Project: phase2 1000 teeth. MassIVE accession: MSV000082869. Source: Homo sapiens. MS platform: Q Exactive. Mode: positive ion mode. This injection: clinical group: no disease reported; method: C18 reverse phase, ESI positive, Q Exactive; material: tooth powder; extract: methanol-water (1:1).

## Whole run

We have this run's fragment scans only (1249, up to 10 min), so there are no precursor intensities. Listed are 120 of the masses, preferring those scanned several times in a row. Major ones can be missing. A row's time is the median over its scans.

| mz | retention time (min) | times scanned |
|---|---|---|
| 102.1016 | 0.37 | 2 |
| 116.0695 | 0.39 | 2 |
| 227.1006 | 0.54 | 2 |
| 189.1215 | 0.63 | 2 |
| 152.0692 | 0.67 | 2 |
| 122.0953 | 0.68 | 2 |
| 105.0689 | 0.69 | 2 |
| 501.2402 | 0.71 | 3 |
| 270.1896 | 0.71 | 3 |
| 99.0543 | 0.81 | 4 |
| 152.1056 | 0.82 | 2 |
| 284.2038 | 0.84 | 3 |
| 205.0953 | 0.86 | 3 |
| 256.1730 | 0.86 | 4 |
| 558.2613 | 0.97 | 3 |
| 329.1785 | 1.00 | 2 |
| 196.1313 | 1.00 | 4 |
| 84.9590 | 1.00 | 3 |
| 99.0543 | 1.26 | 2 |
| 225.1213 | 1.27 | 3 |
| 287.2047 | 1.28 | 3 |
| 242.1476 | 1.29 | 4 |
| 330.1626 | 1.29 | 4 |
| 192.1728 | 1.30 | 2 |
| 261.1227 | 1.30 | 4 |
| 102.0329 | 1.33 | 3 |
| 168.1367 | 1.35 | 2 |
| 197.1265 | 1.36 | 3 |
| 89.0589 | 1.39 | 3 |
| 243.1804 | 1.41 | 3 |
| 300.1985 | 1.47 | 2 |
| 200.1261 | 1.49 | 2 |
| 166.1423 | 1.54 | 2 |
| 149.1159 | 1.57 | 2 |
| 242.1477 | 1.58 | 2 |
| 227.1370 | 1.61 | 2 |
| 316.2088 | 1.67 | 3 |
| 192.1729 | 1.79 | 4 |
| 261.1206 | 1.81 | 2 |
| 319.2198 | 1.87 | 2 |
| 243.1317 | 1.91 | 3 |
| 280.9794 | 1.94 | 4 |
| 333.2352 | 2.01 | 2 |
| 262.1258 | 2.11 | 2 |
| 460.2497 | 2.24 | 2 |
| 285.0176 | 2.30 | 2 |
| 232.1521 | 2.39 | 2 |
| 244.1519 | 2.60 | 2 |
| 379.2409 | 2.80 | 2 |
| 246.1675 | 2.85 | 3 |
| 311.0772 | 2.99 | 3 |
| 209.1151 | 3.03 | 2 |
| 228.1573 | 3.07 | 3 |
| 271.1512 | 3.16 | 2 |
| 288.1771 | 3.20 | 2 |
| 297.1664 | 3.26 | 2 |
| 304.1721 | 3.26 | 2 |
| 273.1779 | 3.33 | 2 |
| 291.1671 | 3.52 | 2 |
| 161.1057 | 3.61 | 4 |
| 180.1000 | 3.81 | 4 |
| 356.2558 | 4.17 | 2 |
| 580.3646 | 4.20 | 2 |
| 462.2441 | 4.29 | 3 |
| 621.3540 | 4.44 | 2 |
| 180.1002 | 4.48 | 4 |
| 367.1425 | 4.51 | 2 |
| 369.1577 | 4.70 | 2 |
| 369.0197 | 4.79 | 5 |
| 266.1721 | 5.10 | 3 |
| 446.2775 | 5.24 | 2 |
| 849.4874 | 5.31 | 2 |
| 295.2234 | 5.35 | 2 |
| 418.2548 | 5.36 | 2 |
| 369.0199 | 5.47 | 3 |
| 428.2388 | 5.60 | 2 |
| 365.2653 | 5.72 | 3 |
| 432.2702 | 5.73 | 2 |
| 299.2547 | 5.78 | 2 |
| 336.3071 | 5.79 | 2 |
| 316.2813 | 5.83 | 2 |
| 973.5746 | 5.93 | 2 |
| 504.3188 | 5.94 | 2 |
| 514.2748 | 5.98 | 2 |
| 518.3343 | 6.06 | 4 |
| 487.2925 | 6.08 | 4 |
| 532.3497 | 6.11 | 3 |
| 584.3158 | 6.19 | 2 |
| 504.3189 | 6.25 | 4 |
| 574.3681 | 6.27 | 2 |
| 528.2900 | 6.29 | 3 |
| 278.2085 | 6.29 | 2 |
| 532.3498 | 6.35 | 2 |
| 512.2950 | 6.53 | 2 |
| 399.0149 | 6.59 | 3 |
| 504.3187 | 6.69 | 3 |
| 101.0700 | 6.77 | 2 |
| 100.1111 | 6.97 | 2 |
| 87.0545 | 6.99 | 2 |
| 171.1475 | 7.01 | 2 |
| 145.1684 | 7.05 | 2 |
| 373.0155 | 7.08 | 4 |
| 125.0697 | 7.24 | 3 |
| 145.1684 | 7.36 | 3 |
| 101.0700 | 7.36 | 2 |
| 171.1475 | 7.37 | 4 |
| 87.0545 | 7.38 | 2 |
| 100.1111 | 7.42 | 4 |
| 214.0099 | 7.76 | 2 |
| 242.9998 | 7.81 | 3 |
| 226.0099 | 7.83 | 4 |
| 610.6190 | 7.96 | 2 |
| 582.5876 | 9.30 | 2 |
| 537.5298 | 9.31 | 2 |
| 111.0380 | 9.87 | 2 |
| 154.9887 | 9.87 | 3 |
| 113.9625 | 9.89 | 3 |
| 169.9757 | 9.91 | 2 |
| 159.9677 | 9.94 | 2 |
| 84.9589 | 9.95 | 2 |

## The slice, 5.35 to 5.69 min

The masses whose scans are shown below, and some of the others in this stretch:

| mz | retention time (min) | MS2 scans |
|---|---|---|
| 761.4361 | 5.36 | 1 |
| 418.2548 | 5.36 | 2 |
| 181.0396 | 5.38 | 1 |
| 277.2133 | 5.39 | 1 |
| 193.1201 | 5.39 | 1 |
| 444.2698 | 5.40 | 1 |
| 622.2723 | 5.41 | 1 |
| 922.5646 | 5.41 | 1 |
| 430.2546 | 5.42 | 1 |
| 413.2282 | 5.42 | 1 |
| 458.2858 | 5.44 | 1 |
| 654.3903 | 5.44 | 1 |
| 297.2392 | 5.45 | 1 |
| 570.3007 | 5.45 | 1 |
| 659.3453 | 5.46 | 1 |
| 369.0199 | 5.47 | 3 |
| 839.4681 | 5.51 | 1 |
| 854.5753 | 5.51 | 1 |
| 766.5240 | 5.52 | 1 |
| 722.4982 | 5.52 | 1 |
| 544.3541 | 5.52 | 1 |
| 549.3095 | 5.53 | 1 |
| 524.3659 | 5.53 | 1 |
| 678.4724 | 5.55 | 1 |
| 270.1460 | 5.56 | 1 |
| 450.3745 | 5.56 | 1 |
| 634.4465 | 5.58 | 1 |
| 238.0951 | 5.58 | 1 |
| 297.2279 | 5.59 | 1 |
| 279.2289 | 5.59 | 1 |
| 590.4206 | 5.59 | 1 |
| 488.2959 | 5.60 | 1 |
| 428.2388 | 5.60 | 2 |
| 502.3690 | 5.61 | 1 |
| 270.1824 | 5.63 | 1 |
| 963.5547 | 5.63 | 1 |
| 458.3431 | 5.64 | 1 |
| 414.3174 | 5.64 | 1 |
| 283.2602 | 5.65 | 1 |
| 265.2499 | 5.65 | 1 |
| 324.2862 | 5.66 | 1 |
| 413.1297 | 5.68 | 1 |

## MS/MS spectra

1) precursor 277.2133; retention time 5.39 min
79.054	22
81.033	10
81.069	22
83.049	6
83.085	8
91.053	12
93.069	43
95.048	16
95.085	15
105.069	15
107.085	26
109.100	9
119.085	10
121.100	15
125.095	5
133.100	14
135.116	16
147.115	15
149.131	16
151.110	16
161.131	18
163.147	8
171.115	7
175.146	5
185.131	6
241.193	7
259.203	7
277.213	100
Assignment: The ion is C18H29O2+.
Annotated peaks:
  277.213: C18H29O2+ precursor
  259.203: C18H27O+
  241.193: C18H25+
  175.146: C13H19+
  163.147: C12H19+
  161.131: C12H17+
  151.110: C10H15O+
  149.131: C11H17+
  147.115: C11H15+
  135.116: C10H15+
  133.100: C10H13+
  125.095: C8H13O+
  121.100: C9H13+
  119.085: C9H11+
  109.100: C8H13+
  107.085: C8H11+
  105.069: C8H9+
  95.085: C7H11+
  95.048: C6H7O+
  93.069: C7H9+
  91.053: C7H7+
  83.085: C6H11+
  83.049: C5H7O+
  81.069: C6H9+
  81.033: C5H5O+
  79.054: C6H7+

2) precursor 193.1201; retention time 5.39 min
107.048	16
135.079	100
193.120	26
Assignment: The ion is C12H17O2+.
Annotated peaks:
  193.120: C12H17O2+ precursor
  135.079: C9H11O+
  107.048: C7H7O+

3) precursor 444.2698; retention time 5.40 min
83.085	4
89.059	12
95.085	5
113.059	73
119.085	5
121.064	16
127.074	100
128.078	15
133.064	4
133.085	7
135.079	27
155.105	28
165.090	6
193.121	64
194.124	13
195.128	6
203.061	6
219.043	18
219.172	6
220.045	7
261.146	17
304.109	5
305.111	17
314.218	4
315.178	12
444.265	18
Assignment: Ion formula probably C26H38NO5+.
Annotated peaks:
  444.265: C26H38NO5+ precursor
  261.146: C16H21O3+
  219.172: C15H23O+
  193.121: C12H17O2+
  165.090: C10H13O2+
  155.105: C9H15O2+
  135.079: C9H11O+
  133.064: C9H9O+
  127.074: C7H11O2+
  121.064: C8H9O+
  119.085: C9H11+
  113.059: C6H9O2+
  95.085: C7H11+
  83.085: C6H11+

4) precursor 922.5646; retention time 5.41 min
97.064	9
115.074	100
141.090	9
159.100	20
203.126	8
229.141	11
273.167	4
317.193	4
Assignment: Ion formula probably C44H85NNaO17+. This ion alone may not settle the call.
Annotated peaks:
  317.193: C16H29O6+
  273.167: C14H25O5+
  229.141: C12H21O4+
  203.126: C10H19O4+
  159.100: C8H15O3+
  141.090: C8H13O2+
  115.074: C6H11O2+
  97.064: C6H9O+

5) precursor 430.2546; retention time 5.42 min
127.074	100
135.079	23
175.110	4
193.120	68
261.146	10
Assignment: The ion is C25H36NO5+. Likely class: Benzene and substituted derivatives.
Annotated peaks:
  261.146: C16H21O3+
  193.120: C12H17O2+
  175.110: C12H15O+
  135.079: C9H11O+
  127.074: C7H11O2+

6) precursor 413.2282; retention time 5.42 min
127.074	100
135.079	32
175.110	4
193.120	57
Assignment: The ion is C25H33O5+. Likely class: Benzene and substituted derivatives.
Annotated peaks:
  193.120: C12H17O2+
  175.110: C12H15O+
  135.079: C9H11O+
  127.074: C7H11O2+

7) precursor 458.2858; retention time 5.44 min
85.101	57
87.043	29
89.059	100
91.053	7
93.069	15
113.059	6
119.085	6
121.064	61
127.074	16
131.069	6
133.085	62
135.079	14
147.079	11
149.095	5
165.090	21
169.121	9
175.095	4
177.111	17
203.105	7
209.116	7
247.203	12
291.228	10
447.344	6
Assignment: Ion formula probably C27H40NO5+.
Annotated peaks:
  291.228: C19H31O2+
  247.203: C17H27O+
  209.116: C12H17O3+
  203.105: C13H15O2+
  175.095: C8H15O4+
  169.121: C10H17O2+
  165.090: C10H13O2+
  149.095: C10H13O+
  147.079: C10H11O+
  135.079: C9H11O+
  131.069: C6H11O3+
  127.074: C7H11O2+
  121.064: C8H9O+
  119.085: C9H11+
  113.059: C6H9O2+
  93.069: C7H9+
  91.053: C7H7+
  87.043: C4H7O2+
  85.101: C6H13+

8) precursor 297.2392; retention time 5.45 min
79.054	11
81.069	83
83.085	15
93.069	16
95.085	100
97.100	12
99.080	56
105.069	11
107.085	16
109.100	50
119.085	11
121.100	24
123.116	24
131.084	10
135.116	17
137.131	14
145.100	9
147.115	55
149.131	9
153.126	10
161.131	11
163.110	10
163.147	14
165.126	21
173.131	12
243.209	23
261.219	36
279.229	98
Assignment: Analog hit: FA 18:3 | [M+H]+ | delta +18.0106 | +H2O. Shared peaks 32, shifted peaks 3. That gives C18H33O3+. Probably water added: a hydrated form, or a less dehydrated ion of the same compound; the site is not known. The scaffold is a hypothesis.
Annotated peaks:
  279.229: C18H31O2+
  261.219: C18H29O+
  243.209: C18H27+
  165.126: C11H17O+
  163.147: C12H19+
  163.110: C11H15O+
  161.131: C12H17+
  153.126: C10H17O+
  149.131: C11H17+
  147.115: C11H15+
  145.100: C11H13+
  137.131: C10H17+
  135.116: C10H15+
  131.084: C10H11+
  123.116: C9H15+
  121.100: C9H13+
  109.100: C8H13+
  107.085: C8H11+
  99.080: C6H11O+
  97.100: C7H13+
  95.085: C7H11+
  93.069: C7H9+
  83.085: C6H11+
  81.069: C6H9+

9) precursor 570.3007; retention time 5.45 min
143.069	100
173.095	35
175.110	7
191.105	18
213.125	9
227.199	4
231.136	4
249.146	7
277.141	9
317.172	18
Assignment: C32H44NO8+; most likely C32H40O8 as [M+NH4]+. No structure assigned. Likely class: Benzene and substituted derivatives.
Annotated peaks:
  317.172: C19H25O4+
  277.141: C16H21O4+
  249.146: C15H21O3+
  231.136: C15H19O2+
  227.199: C14H27O2+
  213.125: C15H17O+
  191.105: C12H15O2+
  175.110: C12H15O+
  173.095: C12H13O+
  143.069: C7H11O3+

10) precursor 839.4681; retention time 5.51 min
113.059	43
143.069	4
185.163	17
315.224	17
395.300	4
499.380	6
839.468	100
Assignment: By mass alone: 143.069 C7H11O3+, 113.059 C6H9O2+. Formula: undetermined. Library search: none.

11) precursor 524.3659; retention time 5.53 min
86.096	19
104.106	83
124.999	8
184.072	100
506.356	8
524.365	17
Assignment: LPC 18:0, C26H54NO7P, [M+H]+; lysophosphatidylcholine by its class-specific fragments.
Annotated peaks:
  524.365: C26H55NO7P+ precursor
  506.356: C26H53NO6P+
  184.072: C5H15NO4P+
  124.999: C2H6O4P+
  104.106: C5H14NO+
  86.096: C5H12N+

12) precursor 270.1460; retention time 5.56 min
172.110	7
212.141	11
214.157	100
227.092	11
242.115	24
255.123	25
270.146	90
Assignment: C17H20NO2+; most likely C17H19NO2 as [M+H]+. No structure assigned.
Ranked candidates:
  ethyl 3-[4-(dimethylamino)phenyl]benzoate, CCOC(=O)c1cccc(-c2ccc(N(C)C)cc2)c1 as [M+H]+ (0.20)
  ethyl 4-[4-(dimethylamino)phenyl]benzoate, CCOC(=O)c1ccc(-c2ccc(N(C)C)cc2)cc1 as [M+H]+ (0.06)
  (4-ethoxycarbonylphenyl)-dimethyl-phenylazanium, CCOC(=O)c1ccc([N+](C)(C)c2ccccc2)cc1 as [M]+ (0.04)
  something else (0.70)
Annotated peaks:
  270.146: C17H20NO2+ precursor
  255.123: C16H17NO2+•
  242.115: C15H16NO2+
  227.092: C14H13NO2+•
  214.157: C15H20N+
  212.141: C15H18N+
  172.110: C12H14N+

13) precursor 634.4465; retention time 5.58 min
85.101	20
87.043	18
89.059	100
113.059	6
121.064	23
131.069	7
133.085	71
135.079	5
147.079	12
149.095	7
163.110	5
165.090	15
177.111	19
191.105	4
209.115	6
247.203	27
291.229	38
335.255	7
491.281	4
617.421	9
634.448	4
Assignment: [M+NH4]+, C33H60O10, CCCCCCCCCc1ccc(OCCOCCOCCOCCOCCOCCOCCOCCOCCO)cc1, Nonoxynol-9 [level 2] Stereochemistry is not determined.
Annotated peaks:
  634.448: C33H64NO10+ precursor
  617.421: C33H61O10+
  491.281: C24H43O10+
  335.255: C21H35O3+
  291.229: C19H31O2+
  247.203: C17H27O+
  209.115: C12H17O3+
  191.105: C12H15O2+
  177.111: C8H17O4+
  165.090: C10H13O2+
  163.110: C11H15O+
  149.095: C10H13O+
  147.079: C10H11O+
  135.079: C9H11O+
  133.085: C6H13O3+
  131.069: C6H11O3+
  121.064: C8H9O+
  89.059: C4H9O2+
  87.043: C4H7O2+
  85.101: C6H13+

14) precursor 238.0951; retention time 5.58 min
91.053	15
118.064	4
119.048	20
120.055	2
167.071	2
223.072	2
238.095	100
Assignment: C14H12N3O+; most likely C14H11N3O as [M+H]+. No structure assigned. Likely class: Azoles.
Ranked candidates:
  2-(benzotriazol-2-yl)-4-ethenylphenol, C=Cc1ccc(O)c(-n2nc3ccccc3n2)c1 as [M+H]+ (0.15)
  2-(benzotriazol-2-yl)-6-ethenylphenol, C=Cc1cccc(-n2nc3ccccc3n2)c1O as [M+H]+ (0.09)
  2-(benzotriazol-2-yl)-5-ethenylphenol, C=Cc1ccc(-n2nc3ccccc3n2)c(O)c1 as [M+H]+ (0.03)
  2-(benzotriazol-2-yl)-4-(2-hydroxyethyl)phenol, OCCc1ccc(O)c(-n2nc3ccccc3n2)c1 as [M+H-H2O]+ (0.03)
  4-(benzotriazol-2-yl)-2-ethenylphenol, C=Cc1cc(-n2nc3ccccc3n2)ccc1O as [M+H]+ (0.03)
  something else (0.67)
Annotated peaks:
  238.095: C14H12N3O+ precursor
  167.071: C12H9N+•
  120.055: C6H6N3+
  119.048: C8H7O+
  118.064: C8H8N+
  91.053: C7H7+

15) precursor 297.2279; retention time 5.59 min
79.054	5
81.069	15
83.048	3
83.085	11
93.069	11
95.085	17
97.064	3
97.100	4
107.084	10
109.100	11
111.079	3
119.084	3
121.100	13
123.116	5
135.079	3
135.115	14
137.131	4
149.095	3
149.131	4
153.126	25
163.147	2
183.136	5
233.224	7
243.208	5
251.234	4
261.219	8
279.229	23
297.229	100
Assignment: By mass alone: 163.147 C12H19+, 149.131 C11H17+, 137.131 C10H17+, 135.115 C10H15+, 123.116 C9H15+, 121.100 C9H13+, 119.084 C9H11+, 109.100 C8H13+, 107.084 C8H11+, 97.100 C7H13+, 97.064 C6H9O+, 95.085 C7H11+, 93.069 C7H9+, 83.085 C6H11+, 83.048 C5H7O+, 81.069 C6H9+, 79.054 C6H7+. Formula: undetermined. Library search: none.

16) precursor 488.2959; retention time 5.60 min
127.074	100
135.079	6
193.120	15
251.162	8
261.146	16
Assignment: The ion is C28H42NO6+. Likely class: Benzene and substituted derivatives.
Annotated peaks:
  261.146: C16H21O3+
  251.162: C15H23O3+
  193.120: C12H17O2+
  135.079: C9H11O+
  127.074: C7H11O2+

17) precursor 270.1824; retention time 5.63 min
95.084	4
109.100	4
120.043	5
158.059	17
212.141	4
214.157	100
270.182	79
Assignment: C18H24NO+; most likely C18H23NO as [M+H]+. No structure assigned. Likely class: Indoles and derivatives.
Annotated peaks:
  270.182: C18H24NO+ precursor
  214.157: C15H20N+
  212.141: C15H18N+
  158.059: C10H8NO+
  120.043: C7H6NO+
  109.100: C8H13+
  95.084: C7H11+

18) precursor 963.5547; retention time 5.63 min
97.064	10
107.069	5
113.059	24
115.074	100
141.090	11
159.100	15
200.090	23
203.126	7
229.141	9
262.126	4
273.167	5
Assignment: By mass alone: 159.100 C8H15O3+, 141.090 C8H13O2+, 115.074 C6H11O2+, 113.059 C6H9O2+, 107.069 C4H11O3+, 97.064 C6H9O+. Formula: undetermined. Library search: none.

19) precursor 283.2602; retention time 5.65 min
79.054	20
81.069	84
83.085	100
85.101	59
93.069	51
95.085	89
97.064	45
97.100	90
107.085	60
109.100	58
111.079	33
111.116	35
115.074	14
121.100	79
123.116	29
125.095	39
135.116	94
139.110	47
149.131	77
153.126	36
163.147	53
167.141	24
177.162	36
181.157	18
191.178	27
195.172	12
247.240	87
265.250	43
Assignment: The ion is C18H35O2+.
Annotated peaks:
  265.250: C18H33O+
  247.240: C18H31+
  195.172: C13H23O+
  181.157: C12H21O+
  167.141: C11H19O+
  153.126: C10H17O+
  149.131: C11H17+
  139.110: C9H15O+
  135.116: C10H15+
  125.095: C8H13O+
  123.116: C9H15+
  121.100: C9H13+
  115.074: C6H11O2+
  111.116: C8H15+
  111.079: C7H11O+
  109.100: C8H13+
  107.085: C8H11+
  97.100: C7H13+
  97.064: C6H9O+
  95.085: C7H11+
  93.069: C7H9+
  85.101: C6H13+
  83.085: C6H11+
  81.069: C6H9+
  79.054: C6H7+

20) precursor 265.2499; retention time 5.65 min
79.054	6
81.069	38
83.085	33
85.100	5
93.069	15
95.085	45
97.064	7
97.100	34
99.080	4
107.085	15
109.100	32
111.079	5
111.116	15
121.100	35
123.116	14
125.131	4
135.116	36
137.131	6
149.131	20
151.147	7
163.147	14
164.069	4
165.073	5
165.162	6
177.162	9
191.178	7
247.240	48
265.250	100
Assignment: The ion is C18H33O+. Likely class: Fatty Acyls.
Annotated peaks:
  265.250: C18H33O+ precursor
  247.240: C18H31+
  191.178: C14H23+
  177.162: C13H21+
  165.162: C12H21+
  163.147: C12H19+
  151.147: C11H19+
  149.131: C11H17+
  137.131: C10H17+
  135.116: C10H15+
  125.131: C9H17+
  123.116: C9H15+
  121.100: C9H13+
  111.116: C8H15+
  111.079: C7H11O+
  109.100: C8H13+
  107.085: C8H11+
  99.080: C6H11O+
  97.100: C7H13+
  97.064: C6H9O+
  95.085: C7H11+
  93.069: C7H9+
  85.100: C6H13+
  83.085: C6H11+
  81.069: C6H9+
  79.054: C6H7+

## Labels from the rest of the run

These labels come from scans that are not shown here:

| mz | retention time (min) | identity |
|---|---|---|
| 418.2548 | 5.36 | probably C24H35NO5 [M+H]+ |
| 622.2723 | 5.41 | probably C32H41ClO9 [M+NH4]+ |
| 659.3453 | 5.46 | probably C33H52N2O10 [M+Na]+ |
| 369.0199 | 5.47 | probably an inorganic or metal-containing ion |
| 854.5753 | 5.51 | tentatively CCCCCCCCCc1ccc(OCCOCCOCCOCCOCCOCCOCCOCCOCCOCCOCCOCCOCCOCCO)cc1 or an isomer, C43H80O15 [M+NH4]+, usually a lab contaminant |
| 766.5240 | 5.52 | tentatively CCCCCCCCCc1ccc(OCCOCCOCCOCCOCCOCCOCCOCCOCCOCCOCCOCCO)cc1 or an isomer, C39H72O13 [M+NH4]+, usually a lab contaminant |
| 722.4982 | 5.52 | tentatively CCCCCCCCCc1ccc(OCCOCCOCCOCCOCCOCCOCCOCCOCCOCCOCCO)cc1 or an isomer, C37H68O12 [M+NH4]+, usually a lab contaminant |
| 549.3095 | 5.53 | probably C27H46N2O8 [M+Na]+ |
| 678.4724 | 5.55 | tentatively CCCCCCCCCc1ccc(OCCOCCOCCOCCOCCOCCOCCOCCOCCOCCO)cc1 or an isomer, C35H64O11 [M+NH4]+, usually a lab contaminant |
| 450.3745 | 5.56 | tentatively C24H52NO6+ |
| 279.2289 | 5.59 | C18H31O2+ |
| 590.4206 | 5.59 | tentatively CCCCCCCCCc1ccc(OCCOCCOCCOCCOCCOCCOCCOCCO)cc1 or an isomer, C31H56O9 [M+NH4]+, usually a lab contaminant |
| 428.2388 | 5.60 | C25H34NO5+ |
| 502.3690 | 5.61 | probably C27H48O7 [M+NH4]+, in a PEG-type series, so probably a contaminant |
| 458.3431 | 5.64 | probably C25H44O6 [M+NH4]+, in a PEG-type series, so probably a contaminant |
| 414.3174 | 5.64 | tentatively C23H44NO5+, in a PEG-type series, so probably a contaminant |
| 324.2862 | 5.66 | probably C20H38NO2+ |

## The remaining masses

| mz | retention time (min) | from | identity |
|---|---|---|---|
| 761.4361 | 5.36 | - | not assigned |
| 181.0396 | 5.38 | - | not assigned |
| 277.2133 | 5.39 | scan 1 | C18H29O2+ |
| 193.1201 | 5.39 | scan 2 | C12H17O2+ |
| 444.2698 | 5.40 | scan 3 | tentatively C26H38NO5+ |
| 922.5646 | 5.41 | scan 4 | tentatively C44H85NNaO17+ |
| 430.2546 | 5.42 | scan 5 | C25H36NO5+ |
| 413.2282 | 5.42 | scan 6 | C25H33O5+ |
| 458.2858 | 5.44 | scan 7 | tentatively C27H40NO5+ |
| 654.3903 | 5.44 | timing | probably [M+NH4]+ of the molecule that gives 659.3453 (C33H52N2O10) |
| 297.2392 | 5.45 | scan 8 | C18H33O3+ |
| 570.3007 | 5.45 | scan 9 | probably C32H40O8 [M+NH4]+ |
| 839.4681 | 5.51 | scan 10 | not assigned |
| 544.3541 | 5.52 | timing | probably [M+NH4]+ of the molecule that gives 549.3095 (C27H46N2O8) |
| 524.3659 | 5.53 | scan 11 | LPC 18:0, C26H54NO7P [M+H]+ |
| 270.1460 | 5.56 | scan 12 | probably C17H19NO2 [M+H]+ |
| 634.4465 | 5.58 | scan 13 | putatively Nonoxynol-9, C33H60O10 [M+NH4]+, usually a lab contaminant |
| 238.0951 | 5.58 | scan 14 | probably C14H11N3O [M+H]+ |
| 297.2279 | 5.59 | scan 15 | not assigned |
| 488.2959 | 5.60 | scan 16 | C28H42NO6+ |
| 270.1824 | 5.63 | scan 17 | probably C18H23NO [M+H]+ |
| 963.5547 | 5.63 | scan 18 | not assigned |
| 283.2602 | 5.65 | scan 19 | C18H35O2+ |
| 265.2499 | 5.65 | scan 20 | C18H33O+ |
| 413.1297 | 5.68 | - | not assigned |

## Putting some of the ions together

- At 5.46 min, 2 masses probably come from one molecule, C33H52N2O10: 659.3453 [M+Na]+ and 654.3903 [M+NH4]+.
- At 5.53 min, 2 masses probably come from one molecule, C27H46N2O8: 549.3095 [M+Na]+ and 544.3541 [M+NH4]+.